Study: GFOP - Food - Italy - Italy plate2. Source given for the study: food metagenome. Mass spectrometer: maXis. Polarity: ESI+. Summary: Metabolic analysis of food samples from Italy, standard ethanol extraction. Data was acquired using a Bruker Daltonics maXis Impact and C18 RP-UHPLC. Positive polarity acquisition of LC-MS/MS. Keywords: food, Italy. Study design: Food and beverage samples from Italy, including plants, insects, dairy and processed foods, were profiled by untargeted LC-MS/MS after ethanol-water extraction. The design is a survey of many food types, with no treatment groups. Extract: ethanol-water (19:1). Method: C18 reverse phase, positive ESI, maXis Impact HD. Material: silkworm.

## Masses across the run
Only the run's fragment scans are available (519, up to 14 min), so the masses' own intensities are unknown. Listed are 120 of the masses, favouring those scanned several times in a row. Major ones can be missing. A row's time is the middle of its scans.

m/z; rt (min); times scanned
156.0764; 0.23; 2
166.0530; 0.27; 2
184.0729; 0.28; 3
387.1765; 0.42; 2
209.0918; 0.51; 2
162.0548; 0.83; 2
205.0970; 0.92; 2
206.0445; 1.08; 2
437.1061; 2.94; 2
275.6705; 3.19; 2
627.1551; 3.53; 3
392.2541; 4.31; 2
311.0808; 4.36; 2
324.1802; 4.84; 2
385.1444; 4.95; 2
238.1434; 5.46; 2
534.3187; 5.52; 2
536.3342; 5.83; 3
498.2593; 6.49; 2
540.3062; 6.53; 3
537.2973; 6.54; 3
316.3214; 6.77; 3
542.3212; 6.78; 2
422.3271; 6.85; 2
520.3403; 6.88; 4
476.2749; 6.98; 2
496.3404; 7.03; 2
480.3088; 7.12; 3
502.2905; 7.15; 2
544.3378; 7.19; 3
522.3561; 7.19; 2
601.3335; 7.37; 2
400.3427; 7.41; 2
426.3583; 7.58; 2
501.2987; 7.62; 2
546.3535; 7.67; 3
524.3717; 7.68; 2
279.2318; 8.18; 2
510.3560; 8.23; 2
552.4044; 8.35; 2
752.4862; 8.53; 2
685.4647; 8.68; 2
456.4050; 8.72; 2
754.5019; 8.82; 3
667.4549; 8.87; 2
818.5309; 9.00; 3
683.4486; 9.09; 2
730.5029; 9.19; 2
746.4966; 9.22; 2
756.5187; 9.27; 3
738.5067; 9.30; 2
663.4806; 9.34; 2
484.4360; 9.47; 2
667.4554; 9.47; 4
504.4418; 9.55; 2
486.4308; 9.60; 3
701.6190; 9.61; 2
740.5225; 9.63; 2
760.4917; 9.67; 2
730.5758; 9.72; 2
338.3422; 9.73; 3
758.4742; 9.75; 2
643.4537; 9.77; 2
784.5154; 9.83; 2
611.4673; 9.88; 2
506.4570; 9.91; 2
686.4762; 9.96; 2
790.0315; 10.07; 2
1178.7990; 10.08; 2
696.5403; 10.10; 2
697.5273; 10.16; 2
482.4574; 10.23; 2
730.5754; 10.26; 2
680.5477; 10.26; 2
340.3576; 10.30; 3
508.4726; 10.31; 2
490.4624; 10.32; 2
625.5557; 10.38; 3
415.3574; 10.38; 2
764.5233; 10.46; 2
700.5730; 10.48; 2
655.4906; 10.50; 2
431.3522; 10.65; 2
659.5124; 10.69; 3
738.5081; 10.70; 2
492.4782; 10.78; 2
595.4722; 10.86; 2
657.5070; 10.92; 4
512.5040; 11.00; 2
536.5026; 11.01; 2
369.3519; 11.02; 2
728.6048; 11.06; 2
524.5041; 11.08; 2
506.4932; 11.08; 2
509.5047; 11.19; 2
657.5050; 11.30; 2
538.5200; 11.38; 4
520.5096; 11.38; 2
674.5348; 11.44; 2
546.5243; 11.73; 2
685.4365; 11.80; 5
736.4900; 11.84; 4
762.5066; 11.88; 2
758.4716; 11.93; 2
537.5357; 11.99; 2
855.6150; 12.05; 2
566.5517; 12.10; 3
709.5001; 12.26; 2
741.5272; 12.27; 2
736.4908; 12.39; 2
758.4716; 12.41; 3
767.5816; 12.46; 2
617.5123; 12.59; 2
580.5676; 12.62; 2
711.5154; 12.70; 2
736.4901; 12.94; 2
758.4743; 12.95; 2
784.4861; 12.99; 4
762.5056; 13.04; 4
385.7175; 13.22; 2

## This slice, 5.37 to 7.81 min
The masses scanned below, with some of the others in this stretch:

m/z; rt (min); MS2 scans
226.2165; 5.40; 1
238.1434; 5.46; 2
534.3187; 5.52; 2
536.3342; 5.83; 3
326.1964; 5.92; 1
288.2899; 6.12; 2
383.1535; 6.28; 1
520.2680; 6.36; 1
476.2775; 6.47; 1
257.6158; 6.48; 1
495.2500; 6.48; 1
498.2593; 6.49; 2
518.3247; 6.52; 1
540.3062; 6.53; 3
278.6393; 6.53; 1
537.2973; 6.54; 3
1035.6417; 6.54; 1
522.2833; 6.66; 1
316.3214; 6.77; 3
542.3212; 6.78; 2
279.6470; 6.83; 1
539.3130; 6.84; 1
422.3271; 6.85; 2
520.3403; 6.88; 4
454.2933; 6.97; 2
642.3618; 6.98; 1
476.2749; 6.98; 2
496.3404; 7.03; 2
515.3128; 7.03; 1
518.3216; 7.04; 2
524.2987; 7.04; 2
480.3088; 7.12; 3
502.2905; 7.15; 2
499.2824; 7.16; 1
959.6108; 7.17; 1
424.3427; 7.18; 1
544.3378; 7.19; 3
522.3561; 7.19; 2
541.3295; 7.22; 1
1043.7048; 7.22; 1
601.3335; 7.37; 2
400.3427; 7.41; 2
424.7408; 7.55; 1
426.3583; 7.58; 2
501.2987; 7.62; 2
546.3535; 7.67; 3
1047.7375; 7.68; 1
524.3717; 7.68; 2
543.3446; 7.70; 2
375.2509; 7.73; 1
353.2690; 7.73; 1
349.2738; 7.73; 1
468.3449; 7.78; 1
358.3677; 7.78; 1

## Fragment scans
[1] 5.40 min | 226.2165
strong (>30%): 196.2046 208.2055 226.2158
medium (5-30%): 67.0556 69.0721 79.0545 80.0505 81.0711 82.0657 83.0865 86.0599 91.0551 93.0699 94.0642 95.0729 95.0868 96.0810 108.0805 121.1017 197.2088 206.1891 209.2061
Losses from the precursor: H2O to 208.2055, CH2O to 196.2046. Assigned ions: 208.2055 C14H26N+, 82.0657 C5H8N+. Composition C14H28NO+; not identified further.

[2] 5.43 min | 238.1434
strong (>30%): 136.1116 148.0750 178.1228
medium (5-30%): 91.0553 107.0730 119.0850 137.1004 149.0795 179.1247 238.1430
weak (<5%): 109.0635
Losses from the precursor: C2H4O2 to 178.1228. Likely formula C13H19NO3 ([M+H]+, ion C13H20NO3+). Estimated probability 0.84.

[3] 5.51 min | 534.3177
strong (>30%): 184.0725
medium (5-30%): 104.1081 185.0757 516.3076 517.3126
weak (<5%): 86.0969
Losses from the precursor: H2O to 516.3076. Assigned ions: 516.3076 C26H47NO7P+, 184.0725 C5H15NO4P+. Tentatively the lipid LPC 18:3;O (C26H48NO8P, [M+H]+). Estimated probability 0.50.

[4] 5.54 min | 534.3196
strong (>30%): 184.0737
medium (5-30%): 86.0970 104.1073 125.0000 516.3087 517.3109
Losses from the precursor: H2O to 516.3087. Fragments: 516.3087 C26H47NO7P+, 184.0737 C5H15NO4P+, 104.1073 C5H14NO+. Likely the lipid PC 18:2 (C26H48NO8P, [M+H]+). Estimated probability 0.87.

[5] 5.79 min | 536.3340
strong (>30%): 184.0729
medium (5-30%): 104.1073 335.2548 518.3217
Losses from the precursor: H2O to 518.3217. Fragments: 518.3217 C26H49NO7P+, 184.0729 C5H15NO4P+, 104.1073 C5H14NO+. Tentatively the lipid LPC 18:2;O (C26H50NO8P, [M+H]+). Estimated probability 0.93.

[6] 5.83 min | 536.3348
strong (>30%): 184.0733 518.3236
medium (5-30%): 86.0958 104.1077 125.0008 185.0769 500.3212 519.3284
Losses from the precursor: H2O to 518.3236. Fragment formulas: 518.3236 C26H49NO7P+, 184.0733 C5H15NO4P+, 104.1077 C5H14NO+. Likely formula C26H50NO8P ([M+H]+, ion C26H51NO8P+). Estimated probability 0.80.

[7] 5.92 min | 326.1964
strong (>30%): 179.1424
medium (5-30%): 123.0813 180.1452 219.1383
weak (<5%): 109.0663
Peaks explained: 219.1383 C14H19O2+, 179.1424 C12H19O+. Tentative composition C17H28NO5+. Estimated probability 0.86.

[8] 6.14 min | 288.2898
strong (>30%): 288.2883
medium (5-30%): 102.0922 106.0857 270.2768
Assigned ions: 106.0857 C4H12NO2+, 102.0922 C5H12NO+. Composition C17H38NO2+; not identified further. Estimated probability 1.00.

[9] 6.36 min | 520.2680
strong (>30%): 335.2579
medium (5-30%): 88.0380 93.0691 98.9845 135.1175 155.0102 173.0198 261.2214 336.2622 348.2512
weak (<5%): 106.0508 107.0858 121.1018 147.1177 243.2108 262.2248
Assigned product ions: 335.2579 C21H35O3+, 261.2214 C18H29O+, 155.0102 C3H8O5P+, 135.1175 C10H15+, 98.9845 H4O4P+, 93.0691 C7H9+. Composition C24H43NO9P+; not identified further. Estimated probability 0.99. Likely class: Glycerophospholipids.

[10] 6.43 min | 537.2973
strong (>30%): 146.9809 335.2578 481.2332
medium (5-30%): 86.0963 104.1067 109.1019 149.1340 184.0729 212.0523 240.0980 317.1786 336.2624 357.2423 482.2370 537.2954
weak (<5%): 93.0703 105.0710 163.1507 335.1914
Losses from the precursor: C4H8 to 481.2332. Small ions: 109.1019 C8H13+, 104.1067 C5H14NO+, 86.0963 C5H12N+.

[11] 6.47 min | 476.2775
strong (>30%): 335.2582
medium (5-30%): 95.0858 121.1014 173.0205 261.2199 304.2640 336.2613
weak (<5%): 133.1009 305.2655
Peaks explained: 335.2582 C21H35O3+, 304.2640 C20H34NO+, 121.1014 C9H13+, 95.0858 C7H11+. Lipid: LPE 18:3 (C23H42NO7P, [M+H]+).

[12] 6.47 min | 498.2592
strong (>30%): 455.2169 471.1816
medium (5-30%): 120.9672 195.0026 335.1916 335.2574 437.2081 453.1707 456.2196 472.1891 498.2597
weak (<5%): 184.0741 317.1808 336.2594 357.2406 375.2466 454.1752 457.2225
Appears at about the same time as scan 11, and together they fit one molecule, C23H42NO7P, as [M+H]+ there and [M+Na]+ here. Assigned ions: 455.2169 C21H37NaO7P+, 437.2081 C21H35NaO6P+, 335.2574 C21H35O3+, 195.0026 C3H9NaO6P+. Tentatively the lipid LPE 18:3 (C23H42NO7P, [M+Na]+). Estimated probability 0.62.

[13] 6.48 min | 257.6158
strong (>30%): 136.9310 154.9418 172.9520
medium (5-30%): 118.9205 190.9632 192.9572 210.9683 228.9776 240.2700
Reads as inorganic or metal-containing ion. Estimated probability 0.80.

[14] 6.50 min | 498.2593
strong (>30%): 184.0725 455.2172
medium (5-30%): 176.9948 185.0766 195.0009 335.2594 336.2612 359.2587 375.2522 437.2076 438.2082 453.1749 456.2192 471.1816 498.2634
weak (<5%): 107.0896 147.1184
Appears at about the same time as scan 11, and together they fit one molecule, C23H42NO7P, as [M+H]+ there and [M+Na]+ here. Peaks explained: 455.2172 C21H37NaO7P+, 437.2076 C21H35NaO6P+, 335.2594 C21H35O3+. Tentatively the lipid LPE 18:3 (C23H42NO7P, [M+Na]+). Estimated probability 0.63.

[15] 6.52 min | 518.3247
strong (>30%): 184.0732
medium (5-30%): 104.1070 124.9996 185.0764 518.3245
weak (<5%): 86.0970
Assigned product ions: 184.0732 C5H15NO4P+, 104.1070 C5H14NO+. [M+H]+ of LPC 18:3, C26H48NO7P (rule-based lipid annotation). Double-bond position and branching are not determined.

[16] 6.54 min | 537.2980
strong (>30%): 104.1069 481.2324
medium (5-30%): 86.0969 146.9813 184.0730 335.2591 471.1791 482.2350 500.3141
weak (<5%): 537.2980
Small ions: 104.1069 C5H14NO+, 86.0969 C5H12N+.

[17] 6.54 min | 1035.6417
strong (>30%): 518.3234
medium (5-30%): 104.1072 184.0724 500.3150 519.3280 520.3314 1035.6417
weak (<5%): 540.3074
Appears at about the same time as scan 15, and together they fit one molecule, C26H48NO7P, as [M+H]+ there and [2M+H]+ here. So this ion is probably C52H97N2O14P2+.

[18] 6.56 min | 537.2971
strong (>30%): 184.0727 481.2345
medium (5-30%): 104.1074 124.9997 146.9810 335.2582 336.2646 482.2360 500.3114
Losses from the precursor: C4H8 to 481.2345. Small ions: 104.1074 C5H14NO+.

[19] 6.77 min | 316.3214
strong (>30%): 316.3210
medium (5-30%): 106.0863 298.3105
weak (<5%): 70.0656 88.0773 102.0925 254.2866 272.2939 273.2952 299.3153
Fragment formulas: 298.3105 C19H40NO+, 272.2939 C17H38NO+. Composition C19H42NO2+; not identified further. Estimated probability 1.00.

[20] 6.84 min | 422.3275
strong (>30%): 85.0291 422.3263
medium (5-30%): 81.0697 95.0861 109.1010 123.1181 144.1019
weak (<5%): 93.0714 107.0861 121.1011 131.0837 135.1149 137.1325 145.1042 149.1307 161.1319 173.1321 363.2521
Assigned product ions: 144.1019 C7H14NO2+, 85.0291 C4H5O2+. acylcarnitine; CAR 18:3; C25H43NO4; [M+H]+.

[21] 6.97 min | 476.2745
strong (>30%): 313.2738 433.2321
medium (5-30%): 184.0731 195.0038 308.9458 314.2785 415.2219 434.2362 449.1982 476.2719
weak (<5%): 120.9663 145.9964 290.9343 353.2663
Tentatively the lipid LPE 16:0 (C21H44NO7P, [M+Na]+). Estimated probability 0.58.

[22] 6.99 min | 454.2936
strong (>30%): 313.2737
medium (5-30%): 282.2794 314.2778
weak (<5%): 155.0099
Comes out with scan 21, and together they fit one molecule, C21H44NO7P, as [M+Na]+ there and [M+H]+ here. Assigned ions: 313.2737 C19H37O3+, 282.2794 C18H36NO+, 155.0099 C3H8O5P+. LPE 16:0, C21H44NO7P, [M+H]+; lysophosphatidylethanolamine by its class-specific fragments.

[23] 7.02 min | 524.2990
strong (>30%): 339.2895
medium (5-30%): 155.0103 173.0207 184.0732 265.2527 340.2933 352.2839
Peaks explained: 352.2839 C21H38NO3+, 339.2895 C21H39O3+, 265.2527 C18H33O+, 173.0207 C3H10O6P+, 155.0103 C3H8O5P+. Level 3: C24H46NO9P | [M+H]+ | LPS 18:1 or isomer. The chain is known only by its carbons and double bonds.

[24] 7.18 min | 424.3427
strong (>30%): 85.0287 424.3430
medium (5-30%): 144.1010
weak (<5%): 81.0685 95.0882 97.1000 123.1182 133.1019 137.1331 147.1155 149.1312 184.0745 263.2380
Assigned product ions: 144.1010 C7H14NO2+, 85.0287 C4H5O2+. Composition C25H46NO4+; not identified further. Estimated probability 1.00.

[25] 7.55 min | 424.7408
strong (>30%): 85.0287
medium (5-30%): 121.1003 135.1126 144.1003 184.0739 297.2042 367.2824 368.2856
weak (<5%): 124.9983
Small ions: 135.1126 C5H15N2O2+, 121.1003 C9H13+, 85.0287 C4H5O2+.

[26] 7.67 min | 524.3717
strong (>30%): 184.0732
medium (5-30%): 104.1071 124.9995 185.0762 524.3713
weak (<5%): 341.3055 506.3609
Fragment formulas: 341.3055 C21H41O3+, 184.0732 C5H15NO4P+, 124.9995 C2H6O4P+, 104.1071 C5H14NO+. [M+H]+ of LPC 18:0, C26H54NO7P (rule-based lipid annotation).

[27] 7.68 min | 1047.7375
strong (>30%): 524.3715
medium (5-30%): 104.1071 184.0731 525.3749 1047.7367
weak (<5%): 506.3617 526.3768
Elutes with scan 26, and together they fit one molecule, C26H54NO7P, as [M+H]+ there and [2M+H]+ here. That would make the ion C52H109N2O14P2+.

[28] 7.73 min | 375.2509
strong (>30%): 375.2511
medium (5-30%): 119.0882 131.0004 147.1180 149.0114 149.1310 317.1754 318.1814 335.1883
Composition C21H36NaO4+; not identified further. Another ion of the same compound would help confirm this.

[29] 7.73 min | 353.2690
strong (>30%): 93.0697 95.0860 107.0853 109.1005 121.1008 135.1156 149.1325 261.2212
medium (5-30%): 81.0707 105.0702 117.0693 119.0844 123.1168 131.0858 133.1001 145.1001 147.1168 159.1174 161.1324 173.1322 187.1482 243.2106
Peaks explained: 261.2212 C18H29O+, 149.1325 C11H17+, 95.0860 C7H11+. Tentatively the lipid MG 18:3 (C21H36O4, [M+H]+). Estimated probability 0.56.

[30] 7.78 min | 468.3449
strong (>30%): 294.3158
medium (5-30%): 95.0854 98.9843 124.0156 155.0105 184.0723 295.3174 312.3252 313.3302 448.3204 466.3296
Fragments: 312.3252 C20H42NO+, 294.3158 C20H40N+, 184.0723 C5H15NO4P+, 98.9843 H4O4P+. Likely the lipid LPE O-18:0 (C23H50NO6P, [M+H]+). Estimated probability 0.87.

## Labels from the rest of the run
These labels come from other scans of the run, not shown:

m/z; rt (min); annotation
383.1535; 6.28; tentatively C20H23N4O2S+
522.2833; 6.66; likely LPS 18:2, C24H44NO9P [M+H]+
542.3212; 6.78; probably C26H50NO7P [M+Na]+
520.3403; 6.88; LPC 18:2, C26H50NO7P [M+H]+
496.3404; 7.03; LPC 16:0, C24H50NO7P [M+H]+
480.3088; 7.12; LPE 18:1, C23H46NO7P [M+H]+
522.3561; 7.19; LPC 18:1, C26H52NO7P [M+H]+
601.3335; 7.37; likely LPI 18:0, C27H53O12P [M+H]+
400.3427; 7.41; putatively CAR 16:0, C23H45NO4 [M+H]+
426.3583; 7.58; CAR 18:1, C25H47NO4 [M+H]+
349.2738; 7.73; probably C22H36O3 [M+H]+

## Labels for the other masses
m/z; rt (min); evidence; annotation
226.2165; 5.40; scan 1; probably C14H28NO+
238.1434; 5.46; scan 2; probably C13H19NO3 [M+H]+
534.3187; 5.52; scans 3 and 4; likely PC 18:2, C26H48NO8P [M+H]+
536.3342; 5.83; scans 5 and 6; tentatively LPC 18:2;O, C26H50NO8P [M+H]+
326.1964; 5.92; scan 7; tentatively C17H28NO5+
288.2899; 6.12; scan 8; C17H38NO2+
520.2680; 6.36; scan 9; C24H43NO9P+
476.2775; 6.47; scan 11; LPE 18:3, C23H42NO7P [M+H]+
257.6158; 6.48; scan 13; probably an inorganic or metal-containing ion
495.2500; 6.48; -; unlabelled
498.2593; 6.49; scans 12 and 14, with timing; probably [M+Na]+ of the molecule that gives 476.2775 (LPE 18:3)
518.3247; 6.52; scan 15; LPC 18:3, C26H48NO7P [M+H]+
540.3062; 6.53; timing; probably [M+Na]+ of the molecule that gives 518.3247 (LPC 18:3)
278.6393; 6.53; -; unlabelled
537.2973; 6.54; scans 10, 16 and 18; unlabelled
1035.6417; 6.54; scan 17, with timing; probably [2M+H]+ of the molecule that gives 518.3247 (LPC 18:3)
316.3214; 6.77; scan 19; C19H42NO2+
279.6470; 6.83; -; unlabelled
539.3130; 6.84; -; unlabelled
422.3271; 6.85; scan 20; CAR 18:3, C25H43NO4 [M+H]+
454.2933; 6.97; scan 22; LPE 16:0, C21H44NO7P [M+H]+
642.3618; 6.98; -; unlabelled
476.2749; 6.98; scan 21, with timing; probably [M+Na]+ of the molecule that gives 454.2933 (LPE 16:0)
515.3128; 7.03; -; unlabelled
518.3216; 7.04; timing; probably [M+Na]+ of the molecule that gives 496.3404 (LPC 16:0)
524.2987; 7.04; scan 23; tentatively LPS 18:1 or an isomer, C24H46NO9P [M+H]+
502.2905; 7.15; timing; probably [M+Na]+ of the molecule that gives 480.3088 (LPE 18:1)
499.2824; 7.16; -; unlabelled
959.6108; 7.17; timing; probably [2M+H]+ of the molecule that gives 480.3088 (LPE 18:1)
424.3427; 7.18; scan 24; C25H46NO4+
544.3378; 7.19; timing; probably [M+Na]+ of the molecule that gives 522.3561 (LPC 18:1)
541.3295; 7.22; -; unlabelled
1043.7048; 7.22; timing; probably [2M+H]+ of the molecule that gives 522.3561 (LPC 18:1)
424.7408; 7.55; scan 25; unlabelled
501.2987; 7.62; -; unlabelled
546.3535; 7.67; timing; probably [M+Na]+ of the molecule that gives 524.3717 (LPC 18:0)
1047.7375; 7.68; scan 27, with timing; probably [2M+H]+ of the molecule that gives 524.3717 (LPC 18:0)
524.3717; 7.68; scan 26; LPC 18:0, C26H54NO7P [M+H]+
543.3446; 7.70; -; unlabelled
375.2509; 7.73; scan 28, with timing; probably [M+Na]+ of the molecule that gives 353.2690 (tentatively MG 18:3)
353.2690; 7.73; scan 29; tentatively MG 18:3, C21H36O4 [M+H]+
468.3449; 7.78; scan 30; likely LPE O-18:0, C23H50NO6P [M+H]+
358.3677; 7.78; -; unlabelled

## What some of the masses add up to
- At 6.47 min, 2 masses probably come from one molecule, LPE 18:3 (C23H42NO7P): 476.2775 [M+H]+ and 498.2593 [M+Na]+.
- At 6.52 min, 3 masses probably come from one molecule, LPC 18:3 (C26H48NO7P): 518.3247 [M+H]+, 540.3062 [M+Na]+ and 1035.6417 [2M+H]+.
- At 6.97 min, 2 masses probably come from one molecule, LPE 16:0 (C21H44NO7P): 454.2933 [M+H]+ and 476.2749 [M+Na]+.
- At 7.03 min, 2 masses probably come from one molecule, LPC 16:0 (C24H50NO7P): 496.3404 [M+H]+ and 518.3216 [M+Na]+.
- At 7.12 min, 3 masses probably come from one molecule, LPE 18:1 (C23H46NO7P): 480.3088 [M+H]+, 502.2905 [M+Na]+ and 959.6108 [2M+H]+.
- At 7.19 min, 3 masses probably come from one molecule, LPC 18:1 (C26H52NO7P): 522.3561 [M+H]+, 544.3378 [M+Na]+ and 1043.7048 [2M+H]+.
- At 7.68 min, 3 masses probably come from one molecule, LPC 18:0 (C26H54NO7P): 524.3717 [M+H]+, 546.3535 [M+Na]+ and 1047.7375 [2M+H]+.
- At 7.73 min, 2 masses probably come from one molecule, tentatively MG 18:3 (C21H36O4): 353.2690 [M+H]+ and 375.2509 [M+Na]+.